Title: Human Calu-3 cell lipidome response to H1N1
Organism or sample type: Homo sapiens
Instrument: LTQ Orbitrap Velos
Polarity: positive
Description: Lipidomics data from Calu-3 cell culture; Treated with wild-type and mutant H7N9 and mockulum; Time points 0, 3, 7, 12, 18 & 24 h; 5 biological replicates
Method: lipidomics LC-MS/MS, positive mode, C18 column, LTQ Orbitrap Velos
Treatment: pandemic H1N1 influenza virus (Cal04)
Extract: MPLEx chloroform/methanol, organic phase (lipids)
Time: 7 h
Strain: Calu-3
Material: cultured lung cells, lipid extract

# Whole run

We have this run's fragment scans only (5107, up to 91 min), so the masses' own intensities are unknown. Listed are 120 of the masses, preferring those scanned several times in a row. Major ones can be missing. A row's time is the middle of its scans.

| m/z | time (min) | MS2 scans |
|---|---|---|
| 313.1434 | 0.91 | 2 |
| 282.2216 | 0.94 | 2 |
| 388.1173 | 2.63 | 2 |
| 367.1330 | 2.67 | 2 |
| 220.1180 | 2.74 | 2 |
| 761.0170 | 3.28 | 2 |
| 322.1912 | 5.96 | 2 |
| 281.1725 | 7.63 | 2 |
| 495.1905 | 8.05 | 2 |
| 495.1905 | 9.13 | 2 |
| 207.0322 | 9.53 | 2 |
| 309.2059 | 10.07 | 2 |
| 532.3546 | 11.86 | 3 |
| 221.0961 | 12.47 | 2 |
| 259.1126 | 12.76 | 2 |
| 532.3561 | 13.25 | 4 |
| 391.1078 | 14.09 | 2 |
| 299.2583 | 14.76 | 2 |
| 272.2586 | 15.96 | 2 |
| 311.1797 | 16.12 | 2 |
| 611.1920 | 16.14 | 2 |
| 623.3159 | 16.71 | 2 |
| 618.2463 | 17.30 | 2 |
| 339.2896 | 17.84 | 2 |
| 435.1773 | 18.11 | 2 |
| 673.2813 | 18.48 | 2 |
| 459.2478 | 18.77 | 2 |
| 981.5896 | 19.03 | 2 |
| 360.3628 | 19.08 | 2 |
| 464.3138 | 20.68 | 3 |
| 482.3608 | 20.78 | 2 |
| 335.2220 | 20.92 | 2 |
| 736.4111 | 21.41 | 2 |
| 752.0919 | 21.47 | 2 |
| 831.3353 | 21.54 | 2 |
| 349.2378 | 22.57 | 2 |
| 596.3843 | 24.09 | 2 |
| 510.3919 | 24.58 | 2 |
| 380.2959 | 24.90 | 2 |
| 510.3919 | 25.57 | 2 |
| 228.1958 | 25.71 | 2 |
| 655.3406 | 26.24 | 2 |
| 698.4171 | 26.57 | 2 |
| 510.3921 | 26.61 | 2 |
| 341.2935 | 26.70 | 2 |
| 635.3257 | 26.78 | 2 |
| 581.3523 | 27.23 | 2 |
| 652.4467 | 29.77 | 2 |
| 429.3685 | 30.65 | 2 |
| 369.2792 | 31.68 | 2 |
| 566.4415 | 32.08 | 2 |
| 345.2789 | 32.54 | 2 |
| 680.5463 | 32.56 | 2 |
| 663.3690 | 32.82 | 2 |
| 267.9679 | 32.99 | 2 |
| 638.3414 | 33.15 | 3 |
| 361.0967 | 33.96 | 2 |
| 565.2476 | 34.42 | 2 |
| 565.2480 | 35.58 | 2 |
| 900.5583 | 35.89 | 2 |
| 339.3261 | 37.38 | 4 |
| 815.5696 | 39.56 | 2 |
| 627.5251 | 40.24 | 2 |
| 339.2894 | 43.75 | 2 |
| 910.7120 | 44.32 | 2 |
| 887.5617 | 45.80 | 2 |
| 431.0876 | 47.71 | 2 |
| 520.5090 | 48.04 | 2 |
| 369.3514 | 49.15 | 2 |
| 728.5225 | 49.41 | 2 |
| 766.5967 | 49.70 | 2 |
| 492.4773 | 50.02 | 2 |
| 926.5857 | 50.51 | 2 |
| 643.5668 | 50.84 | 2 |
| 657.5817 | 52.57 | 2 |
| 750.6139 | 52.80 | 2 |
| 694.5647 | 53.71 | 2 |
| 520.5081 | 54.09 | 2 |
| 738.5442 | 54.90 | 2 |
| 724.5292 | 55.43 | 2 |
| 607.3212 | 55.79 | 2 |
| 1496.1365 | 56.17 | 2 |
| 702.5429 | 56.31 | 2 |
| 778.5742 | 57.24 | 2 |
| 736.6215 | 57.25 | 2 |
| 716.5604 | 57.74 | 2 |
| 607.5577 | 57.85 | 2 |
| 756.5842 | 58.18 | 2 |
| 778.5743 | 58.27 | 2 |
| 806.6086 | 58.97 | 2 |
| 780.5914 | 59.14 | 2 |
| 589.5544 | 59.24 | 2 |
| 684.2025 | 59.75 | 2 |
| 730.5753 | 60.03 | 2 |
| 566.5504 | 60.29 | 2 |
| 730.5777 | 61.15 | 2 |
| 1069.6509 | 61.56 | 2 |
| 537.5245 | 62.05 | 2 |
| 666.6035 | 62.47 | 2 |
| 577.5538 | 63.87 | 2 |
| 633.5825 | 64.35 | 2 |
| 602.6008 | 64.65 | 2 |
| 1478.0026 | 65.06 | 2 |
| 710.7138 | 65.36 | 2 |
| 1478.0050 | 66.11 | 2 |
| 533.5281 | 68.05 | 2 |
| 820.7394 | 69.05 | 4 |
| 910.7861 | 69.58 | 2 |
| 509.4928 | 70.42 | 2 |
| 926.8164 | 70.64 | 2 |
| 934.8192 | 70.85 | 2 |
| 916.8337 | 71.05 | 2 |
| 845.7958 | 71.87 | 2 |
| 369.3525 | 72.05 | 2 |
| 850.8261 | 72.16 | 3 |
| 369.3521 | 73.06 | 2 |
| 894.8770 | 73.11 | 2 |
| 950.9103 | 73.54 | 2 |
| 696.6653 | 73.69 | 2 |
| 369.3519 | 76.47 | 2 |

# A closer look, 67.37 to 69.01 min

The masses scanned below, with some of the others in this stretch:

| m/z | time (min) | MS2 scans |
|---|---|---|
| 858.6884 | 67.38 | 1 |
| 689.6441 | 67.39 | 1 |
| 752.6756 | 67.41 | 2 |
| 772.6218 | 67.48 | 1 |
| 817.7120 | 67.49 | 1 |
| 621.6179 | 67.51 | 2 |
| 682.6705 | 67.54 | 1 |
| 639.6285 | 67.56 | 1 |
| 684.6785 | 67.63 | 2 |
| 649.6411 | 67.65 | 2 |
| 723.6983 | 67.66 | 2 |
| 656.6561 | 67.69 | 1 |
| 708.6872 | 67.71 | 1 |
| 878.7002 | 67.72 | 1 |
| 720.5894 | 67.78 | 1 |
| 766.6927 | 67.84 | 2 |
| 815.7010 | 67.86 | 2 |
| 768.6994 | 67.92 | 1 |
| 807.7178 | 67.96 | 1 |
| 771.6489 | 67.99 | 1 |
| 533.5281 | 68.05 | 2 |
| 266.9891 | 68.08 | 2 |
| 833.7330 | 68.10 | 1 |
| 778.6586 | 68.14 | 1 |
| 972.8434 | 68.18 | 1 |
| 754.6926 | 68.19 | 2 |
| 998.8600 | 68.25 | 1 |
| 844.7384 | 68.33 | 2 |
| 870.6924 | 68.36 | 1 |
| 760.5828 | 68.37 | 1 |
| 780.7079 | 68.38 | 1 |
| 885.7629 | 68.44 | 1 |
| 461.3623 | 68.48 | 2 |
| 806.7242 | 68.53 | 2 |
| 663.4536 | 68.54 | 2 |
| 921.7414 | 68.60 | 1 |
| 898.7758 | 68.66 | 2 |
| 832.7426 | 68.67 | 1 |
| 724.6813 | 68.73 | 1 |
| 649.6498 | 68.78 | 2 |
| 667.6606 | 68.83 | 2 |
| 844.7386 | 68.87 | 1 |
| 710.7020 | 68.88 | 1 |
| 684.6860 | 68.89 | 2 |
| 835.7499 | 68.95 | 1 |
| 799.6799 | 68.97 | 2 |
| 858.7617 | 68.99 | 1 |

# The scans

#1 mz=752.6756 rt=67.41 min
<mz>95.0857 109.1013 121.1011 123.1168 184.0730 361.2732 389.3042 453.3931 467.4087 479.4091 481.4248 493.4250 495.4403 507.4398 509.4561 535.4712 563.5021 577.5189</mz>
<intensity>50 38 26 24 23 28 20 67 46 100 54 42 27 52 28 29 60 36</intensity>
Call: Lipid: TG 43:1 (C46H86O6, [M+NH4]+). Only the total of carbons and double bonds is known.
Peaks: 95.0857 = C7H11+; 109.1013 = C8H13+; 121.1011 = C9H13+; 123.1168 = C9H15+; 361.2732 = C23H37O3+; 389.3042 = C25H41O3+; 453.3931 = C28H53O4+; 467.4087 = C29H55O4+; 479.4091 = C30H55O4+; 481.4248 = C30H57O4+; 493.4250 = C31H57O4+; 495.4403 = C31H59O4+; 507.4398 = C32H59O4+; 509.4561 = C32H61O4+; 535.4712 = C34H63O4+; 563.5021 = C36H67O4+; 577.5189 = C37H69O4+

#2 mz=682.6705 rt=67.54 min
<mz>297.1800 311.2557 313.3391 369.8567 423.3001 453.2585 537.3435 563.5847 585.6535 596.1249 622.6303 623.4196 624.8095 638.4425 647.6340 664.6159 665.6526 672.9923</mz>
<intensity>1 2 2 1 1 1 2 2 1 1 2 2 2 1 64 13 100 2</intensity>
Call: Tentative composition C43H88NO4+. A better scan would help confirm this.

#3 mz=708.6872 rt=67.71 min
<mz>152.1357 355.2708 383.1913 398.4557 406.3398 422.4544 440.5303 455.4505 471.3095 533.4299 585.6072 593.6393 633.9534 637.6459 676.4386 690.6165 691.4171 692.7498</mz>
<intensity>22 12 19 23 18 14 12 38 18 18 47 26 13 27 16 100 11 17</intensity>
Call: Tentative composition C45H90NO4+. A better scan would help confirm this.

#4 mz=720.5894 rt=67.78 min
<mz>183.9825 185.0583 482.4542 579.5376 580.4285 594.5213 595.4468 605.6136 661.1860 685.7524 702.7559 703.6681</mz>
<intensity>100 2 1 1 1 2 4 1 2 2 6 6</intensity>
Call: Tentative composition C40H83NO7P+. A better scan would help confirm this. Much of the strong signal is not assigned to this ion.

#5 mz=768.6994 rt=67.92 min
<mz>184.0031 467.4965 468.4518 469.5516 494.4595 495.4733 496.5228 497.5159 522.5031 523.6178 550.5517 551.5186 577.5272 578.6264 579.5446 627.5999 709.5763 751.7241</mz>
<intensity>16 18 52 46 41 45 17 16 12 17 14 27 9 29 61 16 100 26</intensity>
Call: The ion is C47H92NO6+. What was isolated is the M+2 isotope of that ion.

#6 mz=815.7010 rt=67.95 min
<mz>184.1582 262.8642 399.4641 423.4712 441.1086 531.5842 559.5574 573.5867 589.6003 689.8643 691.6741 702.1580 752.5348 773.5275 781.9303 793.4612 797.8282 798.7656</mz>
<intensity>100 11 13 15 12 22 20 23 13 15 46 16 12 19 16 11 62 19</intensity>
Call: Tentative composition C47H96N2O6P+.

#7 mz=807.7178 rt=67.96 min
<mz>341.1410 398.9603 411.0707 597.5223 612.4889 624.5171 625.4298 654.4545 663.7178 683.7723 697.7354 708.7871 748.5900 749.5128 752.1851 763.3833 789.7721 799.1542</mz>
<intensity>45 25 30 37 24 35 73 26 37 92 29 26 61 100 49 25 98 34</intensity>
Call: Tentative composition C49H95N2O6+. Another ion of the same compound would help confirm this.

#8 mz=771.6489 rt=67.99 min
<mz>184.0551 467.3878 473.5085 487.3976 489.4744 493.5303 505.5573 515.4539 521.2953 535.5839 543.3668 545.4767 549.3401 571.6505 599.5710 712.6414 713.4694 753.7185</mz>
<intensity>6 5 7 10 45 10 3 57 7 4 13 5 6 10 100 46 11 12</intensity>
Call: Tentative composition C47H88NaO6+. A better scan would help confirm this.

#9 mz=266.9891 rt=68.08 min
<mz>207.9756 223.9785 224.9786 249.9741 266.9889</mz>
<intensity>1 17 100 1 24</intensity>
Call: Reads as inorganic or metal-containing ion.

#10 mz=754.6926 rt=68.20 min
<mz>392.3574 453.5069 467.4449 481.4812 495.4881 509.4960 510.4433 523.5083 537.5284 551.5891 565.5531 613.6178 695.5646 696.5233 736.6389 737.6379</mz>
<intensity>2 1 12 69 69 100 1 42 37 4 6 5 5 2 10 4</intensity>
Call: The ion is C46H92NO6+. A better scan would help confirm this.

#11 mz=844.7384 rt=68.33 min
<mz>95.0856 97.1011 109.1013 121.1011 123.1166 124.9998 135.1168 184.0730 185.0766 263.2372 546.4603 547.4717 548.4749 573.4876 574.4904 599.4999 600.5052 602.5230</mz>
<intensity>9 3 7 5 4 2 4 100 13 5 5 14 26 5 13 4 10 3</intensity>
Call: Low-mass fragments fit 121.1011 C9H13+, 109.1013 C8H13+, 95.0856 C7H11+.

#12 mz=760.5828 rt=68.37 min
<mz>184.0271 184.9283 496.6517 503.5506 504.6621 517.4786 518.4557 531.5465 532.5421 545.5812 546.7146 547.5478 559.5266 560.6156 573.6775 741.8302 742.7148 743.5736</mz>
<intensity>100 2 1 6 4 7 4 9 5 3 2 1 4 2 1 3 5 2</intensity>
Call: Tentative composition C42H83NO8P+. A better scan would help confirm this.

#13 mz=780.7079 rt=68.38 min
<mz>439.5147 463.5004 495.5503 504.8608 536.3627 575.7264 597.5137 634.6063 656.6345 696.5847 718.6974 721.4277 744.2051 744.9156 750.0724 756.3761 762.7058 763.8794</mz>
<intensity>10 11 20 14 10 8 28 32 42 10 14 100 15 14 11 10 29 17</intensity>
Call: The ion is C48H94NO6+. A better scan would help confirm this.

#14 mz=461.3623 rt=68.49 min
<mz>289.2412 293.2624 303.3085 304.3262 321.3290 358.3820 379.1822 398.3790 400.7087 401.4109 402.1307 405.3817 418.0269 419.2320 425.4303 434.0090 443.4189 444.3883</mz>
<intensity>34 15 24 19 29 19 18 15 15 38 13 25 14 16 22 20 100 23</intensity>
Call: Tentative composition C29H49O4+. A better scan would help confirm this.

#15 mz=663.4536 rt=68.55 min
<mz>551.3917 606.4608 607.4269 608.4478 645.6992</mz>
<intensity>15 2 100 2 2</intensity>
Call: [M+H]+ of C42H63O4P, probably Tris(2,4-di-tert-butylphenyl)phosphate, CC(C)(C)c1ccc(OP(=O)(Oc2ccc(C(C)(C)C)cc2C(C)(C)C)Oc2ccc(C(C)(C)C)cc2C(C)(C)C)c(C(C)(C)C)c1. Class: Organic phosphoric acids and derivatives. A better scan would help confirm this.
Peaks: 607.4269 = C39H60O3P+ loss of C3H4O
Ranked candidates for C42H63O4P [M+H]+: 0.80 Tris(2,4-di-tert-butylphenyl)phosphate, CC(C)(C)c1ccc(OP(=O)(Oc2ccc(C(C)(C)C)cc2C(C)(C)C)Oc2ccc(C(C)(C)C)cc2C(C)(C)C)c(C(C)(C)C)c1; 0.03 tris(3,5-ditert-butylphenyl) phosphate, CC(C)(C)c1cc(OP(=O)(Oc2cc(C(C)(C)C)cc(C(C)(C)C)c2)Oc2cc(C(C)(C)C)cc(C(C)(C)C)c2)cc(C(C)(C)C)c1; 0.17 not listed

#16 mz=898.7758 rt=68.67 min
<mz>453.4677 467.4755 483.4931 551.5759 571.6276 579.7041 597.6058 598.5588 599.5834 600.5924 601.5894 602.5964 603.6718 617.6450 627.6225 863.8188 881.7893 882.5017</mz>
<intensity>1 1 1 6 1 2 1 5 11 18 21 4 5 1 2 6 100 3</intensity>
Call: Tentative composition C57H102NO6+. What was isolated is the M+2 isotope of that ion.

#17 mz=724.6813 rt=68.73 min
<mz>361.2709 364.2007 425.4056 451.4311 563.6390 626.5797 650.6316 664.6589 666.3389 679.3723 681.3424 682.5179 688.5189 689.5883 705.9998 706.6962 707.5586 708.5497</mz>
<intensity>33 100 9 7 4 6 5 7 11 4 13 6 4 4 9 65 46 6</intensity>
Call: Tentative composition C45H90NO5+.

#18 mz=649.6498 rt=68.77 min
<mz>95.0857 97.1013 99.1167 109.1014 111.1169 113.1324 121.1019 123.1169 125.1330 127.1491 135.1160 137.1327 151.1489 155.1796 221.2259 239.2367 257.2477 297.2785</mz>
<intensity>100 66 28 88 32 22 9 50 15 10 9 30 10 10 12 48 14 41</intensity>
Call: Candidate ion formulas, none certain: C43H85O3+, score 0.84. Top candidate: [M+H]+ of C43H84O3. Under C43H85O3+: assigned ions: 297.2785 C19H37O2+, 257.2477 C16H33O2+, 239.2367 C16H31O+, 221.2259 C16H29+, 155.1796 C11H23+, 151.1489 C11H19+, 137.1327 C10H17+, 135.1160 C10H15+, 125.1330 C9H17+, 123.1169 C9H15+, 121.1019 C9H13+, 113.1324 C8H17+, 111.1169 C8H15+, 109.1014 C8H13+, 99.1167 C7H15+, 97.1013 C7H13+, 95.0857 C7H11+.

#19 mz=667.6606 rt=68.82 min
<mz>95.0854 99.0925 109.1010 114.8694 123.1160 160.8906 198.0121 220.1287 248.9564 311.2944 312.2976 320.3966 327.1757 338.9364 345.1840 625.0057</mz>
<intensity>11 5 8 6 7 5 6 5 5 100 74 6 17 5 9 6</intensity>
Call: Low-mass fragments fit 123.1160 C9H15+, 109.1010 C8H13+, 95.0854 C7H11+.

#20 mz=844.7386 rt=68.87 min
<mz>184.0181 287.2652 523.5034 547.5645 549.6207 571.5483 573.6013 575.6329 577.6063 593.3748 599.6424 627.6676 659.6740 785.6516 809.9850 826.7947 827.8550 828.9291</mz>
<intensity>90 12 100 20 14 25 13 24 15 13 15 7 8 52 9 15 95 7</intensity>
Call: Tentative composition C53H98NO6+.

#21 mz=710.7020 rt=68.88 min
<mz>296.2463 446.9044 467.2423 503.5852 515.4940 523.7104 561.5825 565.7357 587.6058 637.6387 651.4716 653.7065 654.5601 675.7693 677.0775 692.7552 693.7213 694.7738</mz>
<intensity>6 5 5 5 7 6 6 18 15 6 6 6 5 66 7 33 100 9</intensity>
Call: Tentative composition C45H92NO4+. A better scan would help confirm this. Much of the strong signal is not assigned to this ion.

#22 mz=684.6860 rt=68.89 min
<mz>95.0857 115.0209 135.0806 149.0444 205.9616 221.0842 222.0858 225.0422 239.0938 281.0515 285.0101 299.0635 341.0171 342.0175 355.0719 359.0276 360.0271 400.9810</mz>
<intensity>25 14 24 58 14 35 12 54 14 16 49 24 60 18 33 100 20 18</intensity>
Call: Low-mass fragments fit 135.0806 C9H11O+, 95.0857 C7H11+.

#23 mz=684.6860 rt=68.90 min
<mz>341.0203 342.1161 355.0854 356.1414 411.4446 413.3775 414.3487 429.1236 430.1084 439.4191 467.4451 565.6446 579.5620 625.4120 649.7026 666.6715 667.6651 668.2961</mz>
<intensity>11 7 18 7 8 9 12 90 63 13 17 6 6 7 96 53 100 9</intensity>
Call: Reads as siloxane background ion. A better scan would help confirm this.

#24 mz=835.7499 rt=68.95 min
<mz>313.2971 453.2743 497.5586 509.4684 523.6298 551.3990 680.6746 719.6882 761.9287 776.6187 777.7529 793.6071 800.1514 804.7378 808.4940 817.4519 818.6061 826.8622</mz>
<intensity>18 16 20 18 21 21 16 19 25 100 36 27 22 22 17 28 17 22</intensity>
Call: Tentative composition C51H99N2O6+. Another ion of the same compound would help confirm this.

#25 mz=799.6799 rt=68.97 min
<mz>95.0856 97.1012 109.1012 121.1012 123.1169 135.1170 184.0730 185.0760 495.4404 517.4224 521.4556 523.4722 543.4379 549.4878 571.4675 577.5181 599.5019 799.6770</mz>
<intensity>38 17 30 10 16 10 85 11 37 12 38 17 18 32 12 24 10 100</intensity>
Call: Low-mass fragments fit 135.1170 C10H15+, 123.1169 C9H15+, 121.1012 C9H13+, 109.1012 C8H13+, 97.1012 C7H13+, 95.0856 C7H11+.

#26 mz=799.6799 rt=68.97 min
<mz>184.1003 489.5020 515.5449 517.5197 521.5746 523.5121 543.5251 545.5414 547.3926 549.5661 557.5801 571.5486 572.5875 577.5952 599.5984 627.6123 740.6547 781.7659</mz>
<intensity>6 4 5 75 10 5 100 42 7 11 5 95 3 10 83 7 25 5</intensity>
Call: Tentative composition C49H92NaO6+. A better scan would help confirm this.

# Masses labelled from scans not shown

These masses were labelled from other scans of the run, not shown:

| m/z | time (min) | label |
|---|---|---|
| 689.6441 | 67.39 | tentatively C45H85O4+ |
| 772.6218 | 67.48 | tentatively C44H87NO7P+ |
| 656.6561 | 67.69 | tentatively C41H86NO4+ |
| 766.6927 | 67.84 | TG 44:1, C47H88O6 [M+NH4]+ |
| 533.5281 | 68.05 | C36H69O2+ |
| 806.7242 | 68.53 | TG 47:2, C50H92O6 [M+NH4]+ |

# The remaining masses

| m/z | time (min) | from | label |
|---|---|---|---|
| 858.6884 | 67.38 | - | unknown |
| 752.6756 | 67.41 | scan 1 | TG 43:1, C46H86O6 [M+NH4]+ |
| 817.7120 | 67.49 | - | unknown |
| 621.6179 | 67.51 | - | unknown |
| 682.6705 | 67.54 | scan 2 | tentatively C43H88NO4+ |
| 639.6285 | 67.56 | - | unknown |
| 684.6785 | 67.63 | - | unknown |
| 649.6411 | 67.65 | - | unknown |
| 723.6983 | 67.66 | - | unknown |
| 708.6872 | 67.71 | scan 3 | tentatively C45H90NO4+ |
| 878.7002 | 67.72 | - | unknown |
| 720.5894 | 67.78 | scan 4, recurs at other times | tentatively C40H83NO7P+ (the spectrum may be mixed) (perhaps background, or a peak's tail) |
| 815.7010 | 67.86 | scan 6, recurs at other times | tentatively C47H96N2O6P+ (perhaps background, or a peak's tail) |
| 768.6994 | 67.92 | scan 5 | perhaps an isotope peak of C47H92NO6+ |
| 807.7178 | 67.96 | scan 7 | tentatively C49H95N2O6+ |
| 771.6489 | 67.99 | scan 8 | tentatively C47H88NaO6+ |
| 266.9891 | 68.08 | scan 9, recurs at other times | probably an inorganic or metal-containing ion (perhaps background, or a peak's tail) |
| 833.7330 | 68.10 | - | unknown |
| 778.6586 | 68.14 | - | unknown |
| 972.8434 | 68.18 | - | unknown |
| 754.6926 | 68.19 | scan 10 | probably C46H92NO6+ |
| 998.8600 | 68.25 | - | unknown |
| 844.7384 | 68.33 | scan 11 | unknown |
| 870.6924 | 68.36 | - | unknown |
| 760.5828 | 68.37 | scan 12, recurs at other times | tentatively C42H83NO8P+ (perhaps background, or a peak's tail) |
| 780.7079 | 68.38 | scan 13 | probably C48H94NO6+ |
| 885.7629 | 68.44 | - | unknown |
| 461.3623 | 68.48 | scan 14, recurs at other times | tentatively C29H49O4+ (perhaps background, or a peak's tail) |
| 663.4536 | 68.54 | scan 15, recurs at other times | likely Tris(2,4-di-tert-butylphenyl)phosphate, C42H63O4P [M+H]+, usually a lab contaminant (perhaps background, or a peak's tail) |
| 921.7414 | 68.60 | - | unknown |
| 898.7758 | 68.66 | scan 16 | perhaps an isotope peak of C57H102NO6+ |
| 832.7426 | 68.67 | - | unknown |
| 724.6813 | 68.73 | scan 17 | tentatively C45H90NO5+ |
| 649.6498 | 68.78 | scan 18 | unknown |
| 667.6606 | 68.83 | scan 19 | unknown |
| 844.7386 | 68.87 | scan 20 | tentatively C53H98NO6+ |
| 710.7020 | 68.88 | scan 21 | tentatively C45H92NO4+ (the spectrum may be mixed) |
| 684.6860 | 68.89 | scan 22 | unknown |
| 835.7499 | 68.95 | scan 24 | tentatively C51H99N2O6+ |
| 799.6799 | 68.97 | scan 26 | tentatively C49H92NaO6+ |
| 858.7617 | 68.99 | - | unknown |